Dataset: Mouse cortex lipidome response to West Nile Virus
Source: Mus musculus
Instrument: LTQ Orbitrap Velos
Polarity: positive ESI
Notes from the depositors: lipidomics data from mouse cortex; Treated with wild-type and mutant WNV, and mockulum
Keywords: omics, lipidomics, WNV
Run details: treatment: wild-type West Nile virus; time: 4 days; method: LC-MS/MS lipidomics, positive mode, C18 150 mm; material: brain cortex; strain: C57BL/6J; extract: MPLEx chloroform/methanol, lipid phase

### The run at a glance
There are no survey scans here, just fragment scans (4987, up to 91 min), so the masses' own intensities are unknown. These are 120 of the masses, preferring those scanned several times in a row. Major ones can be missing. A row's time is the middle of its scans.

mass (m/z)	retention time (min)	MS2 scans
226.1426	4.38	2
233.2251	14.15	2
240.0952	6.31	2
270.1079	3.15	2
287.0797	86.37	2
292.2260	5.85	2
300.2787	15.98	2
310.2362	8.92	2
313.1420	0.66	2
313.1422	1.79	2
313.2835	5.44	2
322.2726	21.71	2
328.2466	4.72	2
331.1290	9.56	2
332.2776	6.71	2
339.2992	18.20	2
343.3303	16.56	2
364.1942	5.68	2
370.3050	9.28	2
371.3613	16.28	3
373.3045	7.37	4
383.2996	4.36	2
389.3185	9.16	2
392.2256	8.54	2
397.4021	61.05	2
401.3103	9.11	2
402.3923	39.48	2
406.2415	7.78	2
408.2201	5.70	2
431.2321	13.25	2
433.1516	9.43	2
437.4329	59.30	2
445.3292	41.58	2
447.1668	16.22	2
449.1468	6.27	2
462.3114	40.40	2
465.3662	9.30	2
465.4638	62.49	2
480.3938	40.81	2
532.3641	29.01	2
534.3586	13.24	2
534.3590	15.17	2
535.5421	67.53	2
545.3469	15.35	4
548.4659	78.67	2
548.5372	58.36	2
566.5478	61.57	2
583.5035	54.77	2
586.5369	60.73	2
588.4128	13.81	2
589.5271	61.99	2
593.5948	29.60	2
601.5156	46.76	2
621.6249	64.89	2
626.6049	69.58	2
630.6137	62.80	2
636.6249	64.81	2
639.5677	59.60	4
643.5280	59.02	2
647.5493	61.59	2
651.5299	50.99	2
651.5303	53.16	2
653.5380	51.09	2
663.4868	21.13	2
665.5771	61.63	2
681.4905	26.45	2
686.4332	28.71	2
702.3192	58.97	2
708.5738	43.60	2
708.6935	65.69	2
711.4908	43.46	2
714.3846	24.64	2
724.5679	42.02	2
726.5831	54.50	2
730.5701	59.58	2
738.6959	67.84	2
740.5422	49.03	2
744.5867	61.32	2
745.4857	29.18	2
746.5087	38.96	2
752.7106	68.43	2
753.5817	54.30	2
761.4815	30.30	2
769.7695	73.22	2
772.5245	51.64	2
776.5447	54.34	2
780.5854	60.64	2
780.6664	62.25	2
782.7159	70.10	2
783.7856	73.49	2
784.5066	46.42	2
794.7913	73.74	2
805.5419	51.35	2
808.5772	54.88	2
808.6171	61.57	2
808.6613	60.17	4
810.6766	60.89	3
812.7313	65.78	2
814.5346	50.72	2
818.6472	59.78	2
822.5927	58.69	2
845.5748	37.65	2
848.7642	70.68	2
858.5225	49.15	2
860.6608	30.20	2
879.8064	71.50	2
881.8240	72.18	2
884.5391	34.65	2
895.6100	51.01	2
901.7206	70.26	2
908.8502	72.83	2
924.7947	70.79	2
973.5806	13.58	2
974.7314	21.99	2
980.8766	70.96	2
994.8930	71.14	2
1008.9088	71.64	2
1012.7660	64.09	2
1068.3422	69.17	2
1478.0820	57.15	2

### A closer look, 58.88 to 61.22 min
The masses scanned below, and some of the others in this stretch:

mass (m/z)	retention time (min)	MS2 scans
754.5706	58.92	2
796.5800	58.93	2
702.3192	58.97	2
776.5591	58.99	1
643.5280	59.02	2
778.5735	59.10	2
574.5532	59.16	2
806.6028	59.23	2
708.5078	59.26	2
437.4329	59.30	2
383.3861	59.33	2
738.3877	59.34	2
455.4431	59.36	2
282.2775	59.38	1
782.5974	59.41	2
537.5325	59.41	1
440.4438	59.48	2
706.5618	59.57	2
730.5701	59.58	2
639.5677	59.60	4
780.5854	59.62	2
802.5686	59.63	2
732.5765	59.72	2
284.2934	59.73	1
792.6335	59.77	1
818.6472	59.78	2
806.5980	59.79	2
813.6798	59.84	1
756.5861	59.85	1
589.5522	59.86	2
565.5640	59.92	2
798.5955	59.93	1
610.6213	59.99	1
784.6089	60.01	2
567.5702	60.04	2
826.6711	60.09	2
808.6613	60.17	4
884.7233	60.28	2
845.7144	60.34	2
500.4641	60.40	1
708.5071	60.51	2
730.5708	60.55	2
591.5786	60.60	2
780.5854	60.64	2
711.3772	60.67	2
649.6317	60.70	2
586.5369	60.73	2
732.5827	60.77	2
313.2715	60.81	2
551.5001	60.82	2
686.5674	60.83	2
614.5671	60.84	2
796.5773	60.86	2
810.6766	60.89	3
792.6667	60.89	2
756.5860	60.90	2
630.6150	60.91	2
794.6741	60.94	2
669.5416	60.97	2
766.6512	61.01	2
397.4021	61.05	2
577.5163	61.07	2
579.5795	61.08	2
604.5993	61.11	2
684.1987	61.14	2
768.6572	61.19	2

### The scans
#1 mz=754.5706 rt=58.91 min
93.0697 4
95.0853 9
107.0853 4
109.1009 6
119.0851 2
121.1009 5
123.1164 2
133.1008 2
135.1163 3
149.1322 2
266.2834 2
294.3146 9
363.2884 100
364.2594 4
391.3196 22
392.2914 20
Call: The ion is C43H81NO7P+.
Peak assignments: 93.0697 C7H9+; 95.0853 C7H11+; 107.0853 C8H11+; 109.1009 C8H13+; 121.1009 C9H13+; 294.3146 C20H40N+; 363.2884 C23H39O3+; 391.3196 C25H43O3+; 392.2914 C20H43NO4P+

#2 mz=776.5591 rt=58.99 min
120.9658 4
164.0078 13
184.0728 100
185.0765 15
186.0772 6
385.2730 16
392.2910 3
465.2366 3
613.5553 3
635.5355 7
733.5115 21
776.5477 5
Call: Precursor ion composition C45H79NO7P+; no structure assigned.
Peak assignments: 184.0728 C5H15NO4P+; 385.2730 C25H37O3+; 733.5115 C43H74O7P+ (C2H5N lost); 776.5477 C45H79NO7P+ (precursor)

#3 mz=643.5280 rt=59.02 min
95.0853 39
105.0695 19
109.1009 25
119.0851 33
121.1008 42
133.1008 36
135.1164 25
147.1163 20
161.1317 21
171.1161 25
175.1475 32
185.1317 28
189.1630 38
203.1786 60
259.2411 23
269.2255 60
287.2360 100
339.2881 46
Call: Ion C41H71O5+, likely [M+H]+ of C41H70O5; structure open.
Peak assignments: 95.0853 C7H11+; 105.0695 C8H9+; 109.1009 C8H13+; 119.0851 C9H11+; 121.1008 C9H13+; 133.1008 C10H13+; 135.1164 C10H15+; 147.1163 C11H15+; 161.1317 C12H17+; 171.1161 C13H15+; 175.1475 C13H19+; 185.1317 C14H17+; 189.1630 C14H21+; 203.1786 C15H23+; 259.2411 C19H31+; 269.2255 C20H29+; 287.2360 C20H31O+; 339.2881 C21H39O3+

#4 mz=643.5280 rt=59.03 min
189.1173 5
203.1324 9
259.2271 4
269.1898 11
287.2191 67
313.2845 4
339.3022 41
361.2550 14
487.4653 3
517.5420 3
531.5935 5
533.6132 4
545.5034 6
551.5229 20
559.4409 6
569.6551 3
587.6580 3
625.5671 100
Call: The ion is C41H71O5+. A better scan would help confirm this.

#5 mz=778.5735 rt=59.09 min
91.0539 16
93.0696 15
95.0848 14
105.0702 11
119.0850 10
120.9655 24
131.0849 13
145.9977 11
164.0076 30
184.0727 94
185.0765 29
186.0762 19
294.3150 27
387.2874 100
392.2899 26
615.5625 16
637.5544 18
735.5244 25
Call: The ion is C45H81NO7P+. Likely class: Glycerophospholipids.
Peak assignments: 91.0539 C7H7+; 93.0696 C7H9+; 95.0848 C7H11+; 105.0702 C8H9+; 119.0850 C9H11+; 131.0849 C10H11+; 184.0727 C5H15NO4P+; 294.3150 C20H40N+; 387.2874 C25H39O3+; 392.2899 C20H43NO4P+; 637.5544 C43H73O3+ (C2H8NO4P lost)

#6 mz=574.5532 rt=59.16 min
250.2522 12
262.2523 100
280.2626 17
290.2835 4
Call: The ion is C38H72NO2+. Likely class: Fatty Acyls.
Peak assignments: 250.2522 C17H32N+; 262.2523 C18H32N+; 280.2626 C18H34NO+

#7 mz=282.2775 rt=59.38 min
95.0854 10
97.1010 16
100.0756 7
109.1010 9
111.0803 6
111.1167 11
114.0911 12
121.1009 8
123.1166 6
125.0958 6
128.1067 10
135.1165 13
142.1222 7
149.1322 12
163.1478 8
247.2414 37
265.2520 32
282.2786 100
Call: The ion is C18H36NO+.
Peak assignments: 95.0854 C7H11+ (C11H25NO lost); 97.1010 C7H13+ (C11H23NO lost); 100.0756 C5H10NO+ (C13H26 lost); 109.1010 C8H13+ (C10H23NO lost); 111.0803 C7H11O+ (C11H25N lost); 111.1167 C8H15+ (C10H21NO lost); 114.0911 C6H12NO+ (C12H24 lost); 121.1009 C9H13+; 123.1166 C9H15+ (C9H21NO lost); 125.0958 C8H13O+ (C10H23N lost); 128.1067 C7H14NO+ (C11H22 lost); 135.1165 C10H15+; 142.1222 C8H16NO+ (C10H20 lost); 149.1322 C11H17+; 247.2414 C18H31+ (H2O + NH3 lost); 265.2520 C18H33O+ (NH3 lost); 282.2786 C18H36NO+ (precursor)

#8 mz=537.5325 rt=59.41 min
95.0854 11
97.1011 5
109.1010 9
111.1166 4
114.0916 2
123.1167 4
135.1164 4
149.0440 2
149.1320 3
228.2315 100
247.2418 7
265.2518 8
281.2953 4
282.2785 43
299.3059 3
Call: The ion is C34H69N2O2+.
Peak assignments: 95.0854 C7H11+; 97.1011 C7H13+; 109.1010 C8H13+; 228.2315 C14H30NO+; 247.2418 C18H31+; 265.2518 C18H33O+; 282.2785 C18H36NO+

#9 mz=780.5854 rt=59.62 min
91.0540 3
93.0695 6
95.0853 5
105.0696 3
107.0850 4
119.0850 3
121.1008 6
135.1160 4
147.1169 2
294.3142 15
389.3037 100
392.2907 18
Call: The ion is C45H83NO7P+.
Peak assignments: 93.0695 C7H9+; 95.0853 C7H11+; 121.1008 C9H13+; 294.3142 C20H40N+; 389.3037 C25H41O3+; 392.2907 C20H43NO4P+

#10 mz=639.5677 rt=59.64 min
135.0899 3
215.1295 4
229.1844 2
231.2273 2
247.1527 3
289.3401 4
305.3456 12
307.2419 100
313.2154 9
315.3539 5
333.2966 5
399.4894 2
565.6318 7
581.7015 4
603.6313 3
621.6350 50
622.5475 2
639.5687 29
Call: Tentative composition C43H75O3+.
Peak assignments: 307.2419 C23H31+; 313.2154 C21H29O2+; 639.5687 C43H75O3+ (precursor)

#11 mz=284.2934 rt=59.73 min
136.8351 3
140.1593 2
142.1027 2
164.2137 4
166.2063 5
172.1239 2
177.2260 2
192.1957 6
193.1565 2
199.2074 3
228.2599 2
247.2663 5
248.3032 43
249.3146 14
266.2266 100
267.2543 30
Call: Tentative composition C18H38NO+.

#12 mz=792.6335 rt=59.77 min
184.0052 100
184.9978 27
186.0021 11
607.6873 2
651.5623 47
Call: Tentative composition C44H89NO8P+. The selected precursor is its M+2 isotope peak.

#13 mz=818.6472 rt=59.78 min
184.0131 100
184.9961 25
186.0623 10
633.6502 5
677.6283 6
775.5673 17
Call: Likely the lipid HexCer 41:2;O2 (C47H89NO8, [M+Na]+). Another ion of the same compound would help confirm this.
Peak assignments: 633.6502 C43H85O2+ (C4H4NNaO6 lost)

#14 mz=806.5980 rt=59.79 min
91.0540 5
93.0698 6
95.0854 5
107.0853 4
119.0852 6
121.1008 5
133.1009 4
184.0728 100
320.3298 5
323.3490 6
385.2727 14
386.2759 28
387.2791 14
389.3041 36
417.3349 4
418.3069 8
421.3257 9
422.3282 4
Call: Tentative composition C47H85NO7P+.
Peak assignments: 91.0540 C7H7+; 93.0698 C7H9+; 95.0854 C7H11+; 107.0853 C8H11+; 119.0852 C9H11+; 121.1008 C9H13+; 133.1009 C10H13+; 184.0728 C5H15NO4P+; 320.3298 C22H42N+; 385.2727 C25H37O3+; 389.3041 C25H41O3+; 417.3349 C27H45O3+; 418.3069 C22H45NO4P+

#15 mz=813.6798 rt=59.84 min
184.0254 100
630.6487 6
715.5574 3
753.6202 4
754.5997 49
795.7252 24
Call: Tentative composition C47H94N2O6P+. A better scan would help confirm this.

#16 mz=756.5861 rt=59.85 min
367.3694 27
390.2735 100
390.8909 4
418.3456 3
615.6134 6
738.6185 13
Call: Tentative composition C43H83NO7P+.
Peak assignments: 390.2735 C24H38O4+•

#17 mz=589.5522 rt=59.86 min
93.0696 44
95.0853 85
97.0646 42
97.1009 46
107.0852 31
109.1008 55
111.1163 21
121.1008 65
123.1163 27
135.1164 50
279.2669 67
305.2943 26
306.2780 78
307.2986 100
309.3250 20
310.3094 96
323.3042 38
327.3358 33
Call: Tentative composition C39H73O3+.
Peak assignments: 93.0696 C7H9+; 95.0853 C7H11+; 97.0646 C6H9O+; 97.1009 C7H13+; 107.0852 C8H11+; 109.1008 C8H13+; 111.1163 C8H15+; 121.1008 C9H13+; 123.1163 C9H15+; 135.1164 C10H15+; 279.2669 C19H35O+; 307.2986 C21H39O+

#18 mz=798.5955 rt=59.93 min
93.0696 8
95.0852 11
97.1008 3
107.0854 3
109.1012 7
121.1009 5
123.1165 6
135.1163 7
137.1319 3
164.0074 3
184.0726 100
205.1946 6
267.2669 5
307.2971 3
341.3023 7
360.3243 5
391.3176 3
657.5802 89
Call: The ion is C45H85NO8P+.
Peak assignments: 93.0696 C7H9+; 95.0852 C7H11+; 109.1012 C8H13+; 121.1009 C9H13+; 123.1165 C9H15+; 135.1163 C10H15+; 184.0726 C5H15NO4P+; 205.1946 C15H25+; 267.2669 C18H35O+; 360.3243 C24H42NO+; 657.5802 C43H77O4+ (C2H8NO4P lost)

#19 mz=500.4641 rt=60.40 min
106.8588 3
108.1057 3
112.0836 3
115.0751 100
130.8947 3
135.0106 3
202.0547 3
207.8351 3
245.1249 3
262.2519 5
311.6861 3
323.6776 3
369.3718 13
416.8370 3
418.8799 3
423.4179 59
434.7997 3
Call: The ion is C30H62NO4+.
Peak assignments: 115.0751 C6H11O2+; 262.2519 C18H32N+; 369.3718 C24H49O2+ (C6H13NO2 lost); 423.4179 C28H55O2+ (C2H7NO2 lost)

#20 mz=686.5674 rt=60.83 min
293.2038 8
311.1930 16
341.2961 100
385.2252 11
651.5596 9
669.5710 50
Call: Tentative composition C43H76NO5+. A better scan would help confirm this. Some main peaks are unassigned, so the spectrum may be mixed.

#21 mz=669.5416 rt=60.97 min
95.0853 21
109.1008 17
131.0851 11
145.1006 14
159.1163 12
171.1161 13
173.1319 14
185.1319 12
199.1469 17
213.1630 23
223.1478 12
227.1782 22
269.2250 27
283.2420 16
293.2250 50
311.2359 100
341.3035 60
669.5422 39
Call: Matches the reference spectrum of DG 18:0_22:6: C43H72O5, ion [M+H]+. Double-bond positions are not determined.
Peak assignments: 95.0853 C7H11+; 109.1008 C8H13+; 131.0851 C10H11+; 145.1006 C11H13+; 159.1163 C12H15+; 171.1161 C13H15+; 173.1319 C13H17+; 185.1319 C14H17+; 199.1469 C15H19+; 213.1630 C16H21+; 223.1478 C17H19+; 227.1782 C17H23+; 269.2250 C20H29+; 283.2420 C21H31+; 293.2250 C22H29+; 311.2359 C22H31O+; 341.3035 C21H41O3+; 669.5422 C43H73O5+ (precursor)

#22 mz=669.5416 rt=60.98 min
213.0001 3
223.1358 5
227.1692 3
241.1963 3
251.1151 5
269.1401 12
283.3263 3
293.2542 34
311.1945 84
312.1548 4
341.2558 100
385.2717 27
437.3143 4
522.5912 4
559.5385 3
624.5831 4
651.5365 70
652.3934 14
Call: The ion is C43H73O5+. A better scan would help confirm this. Some main peaks are unassigned, so the spectrum may be mixed.

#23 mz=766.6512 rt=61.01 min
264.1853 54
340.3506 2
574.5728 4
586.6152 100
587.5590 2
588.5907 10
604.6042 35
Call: Tentative composition C46H88NO7+.

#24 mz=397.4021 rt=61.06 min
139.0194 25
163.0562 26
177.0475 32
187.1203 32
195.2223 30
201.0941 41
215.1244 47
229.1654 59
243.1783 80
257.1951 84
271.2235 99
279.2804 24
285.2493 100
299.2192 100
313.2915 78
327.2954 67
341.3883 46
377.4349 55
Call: Tentative composition C26H53O2+. Some main peaks are unassigned, so the spectrum may be mixed.

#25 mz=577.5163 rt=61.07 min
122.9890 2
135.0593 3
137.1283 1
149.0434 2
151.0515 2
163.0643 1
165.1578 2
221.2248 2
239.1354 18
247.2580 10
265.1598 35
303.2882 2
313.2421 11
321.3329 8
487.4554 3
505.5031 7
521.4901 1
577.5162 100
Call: The ion is C37H69O4+. A better scan would help confirm this.

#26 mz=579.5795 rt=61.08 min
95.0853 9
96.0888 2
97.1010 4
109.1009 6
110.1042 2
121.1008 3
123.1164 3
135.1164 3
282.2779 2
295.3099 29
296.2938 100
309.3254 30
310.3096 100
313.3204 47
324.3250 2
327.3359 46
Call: Likely N-[2-(heptadecanoylamino)ethyl]octadecanamide, CCCCCCCCCCCCCCCCCC(=O)NCCNC(=O)CCCCCCCCCCCCCCCC or a close isomer (C37H74N2O2, [M+H]+).
Peak assignments: 95.0853 C7H11+; 97.1010 C7H13+; 109.1009 C8H13+; 295.3099 C19H39N2+; 296.2938 C19H38NO+; 309.3254 C20H41N2+; 310.3096 C20H40NO+; 313.3204 C19H41N2O+; 327.3359 C20H43N2O+

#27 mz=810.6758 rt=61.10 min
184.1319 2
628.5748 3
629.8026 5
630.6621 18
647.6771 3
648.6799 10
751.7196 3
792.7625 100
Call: Tentative composition C48H92NO8+. A better scan would help confirm this. Some main peaks are unassigned, so the spectrum may be mixed.

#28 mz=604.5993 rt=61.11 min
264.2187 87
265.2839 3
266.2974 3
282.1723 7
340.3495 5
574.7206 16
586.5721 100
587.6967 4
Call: Tentative composition C40H78NO2+. A better scan would help confirm this.

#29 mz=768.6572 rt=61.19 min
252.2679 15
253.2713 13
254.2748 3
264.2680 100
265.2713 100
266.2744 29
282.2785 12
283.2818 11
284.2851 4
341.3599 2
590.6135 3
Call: Tentative composition C46H88NO7+. The selected precursor is its M+2 isotope peak.

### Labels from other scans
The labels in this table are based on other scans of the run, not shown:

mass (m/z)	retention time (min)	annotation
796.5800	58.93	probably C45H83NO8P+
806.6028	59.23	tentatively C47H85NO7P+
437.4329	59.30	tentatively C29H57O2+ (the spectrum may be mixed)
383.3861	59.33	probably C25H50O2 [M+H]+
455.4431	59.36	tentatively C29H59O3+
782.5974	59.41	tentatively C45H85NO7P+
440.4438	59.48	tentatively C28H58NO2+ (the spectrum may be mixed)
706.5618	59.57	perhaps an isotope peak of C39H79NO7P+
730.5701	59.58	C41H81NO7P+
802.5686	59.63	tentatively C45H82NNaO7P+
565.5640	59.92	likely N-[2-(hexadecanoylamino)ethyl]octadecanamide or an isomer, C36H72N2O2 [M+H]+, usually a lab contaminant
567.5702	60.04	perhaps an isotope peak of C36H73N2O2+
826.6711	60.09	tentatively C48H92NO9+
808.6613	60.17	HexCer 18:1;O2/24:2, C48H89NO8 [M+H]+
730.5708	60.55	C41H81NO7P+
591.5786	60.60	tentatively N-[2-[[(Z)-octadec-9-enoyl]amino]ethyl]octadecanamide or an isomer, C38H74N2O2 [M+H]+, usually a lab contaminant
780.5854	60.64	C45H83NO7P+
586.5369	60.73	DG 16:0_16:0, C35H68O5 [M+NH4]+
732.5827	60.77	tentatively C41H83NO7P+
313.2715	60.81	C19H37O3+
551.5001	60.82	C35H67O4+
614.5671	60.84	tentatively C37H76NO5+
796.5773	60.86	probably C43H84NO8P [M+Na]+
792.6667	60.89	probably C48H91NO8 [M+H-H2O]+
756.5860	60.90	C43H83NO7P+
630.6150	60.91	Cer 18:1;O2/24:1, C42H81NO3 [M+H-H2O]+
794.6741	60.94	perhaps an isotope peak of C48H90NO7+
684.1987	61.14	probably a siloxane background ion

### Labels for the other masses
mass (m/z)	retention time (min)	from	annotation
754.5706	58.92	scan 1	C43H81NO7P+
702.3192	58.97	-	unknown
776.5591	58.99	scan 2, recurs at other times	C45H79NO7P+ (perhaps background, or a peak's tail)
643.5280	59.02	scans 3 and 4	probably C41H70O5 [M+H]+
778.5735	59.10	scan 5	C45H81NO7P+
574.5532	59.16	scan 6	C38H72NO2+
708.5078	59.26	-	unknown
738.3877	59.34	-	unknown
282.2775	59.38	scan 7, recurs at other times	C18H36NO+ (perhaps background, or a peak's tail)
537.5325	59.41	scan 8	C34H69N2O2+
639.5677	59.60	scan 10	tentatively C43H75O3+
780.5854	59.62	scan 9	C45H83NO7P+
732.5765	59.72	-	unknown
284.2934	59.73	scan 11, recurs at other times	tentatively C18H38NO+ (perhaps background, or a peak's tail)
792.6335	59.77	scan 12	perhaps an isotope peak of C44H89NO8P+
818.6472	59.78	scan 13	likely HexCer 41:2;O2, C47H89NO8 [M+Na]+
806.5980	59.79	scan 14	tentatively C47H85NO7P+
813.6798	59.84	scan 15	tentatively C47H94N2O6P+
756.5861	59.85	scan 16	tentatively C43H83NO7P+
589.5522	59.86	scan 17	tentatively C39H73O3+
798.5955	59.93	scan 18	C45H85NO8P+
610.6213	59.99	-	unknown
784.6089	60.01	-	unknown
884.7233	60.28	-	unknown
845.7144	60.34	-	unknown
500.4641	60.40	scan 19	C30H62NO4+
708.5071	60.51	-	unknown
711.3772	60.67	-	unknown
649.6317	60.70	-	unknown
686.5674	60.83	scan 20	tentatively C43H76NO5+ (the spectrum may be mixed)
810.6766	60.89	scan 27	tentatively C48H92NO8+ (the spectrum may be mixed)
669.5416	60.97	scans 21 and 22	putatively DG 18:0_22:6, C43H72O5 [M+H]+
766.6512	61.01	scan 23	tentatively C46H88NO7+
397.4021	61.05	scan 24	tentatively C26H53O2+ (the spectrum may be mixed)
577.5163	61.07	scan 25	probably C37H69O4+
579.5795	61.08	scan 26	likely N-[2-(heptadecanoylamino)ethyl]octadecanamide or an isomer, C37H74N2O2 [M+H]+, usually a lab contaminant
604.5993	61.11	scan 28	tentatively C40H78NO2+
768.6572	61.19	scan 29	perhaps an isotope peak of C46H88NO7+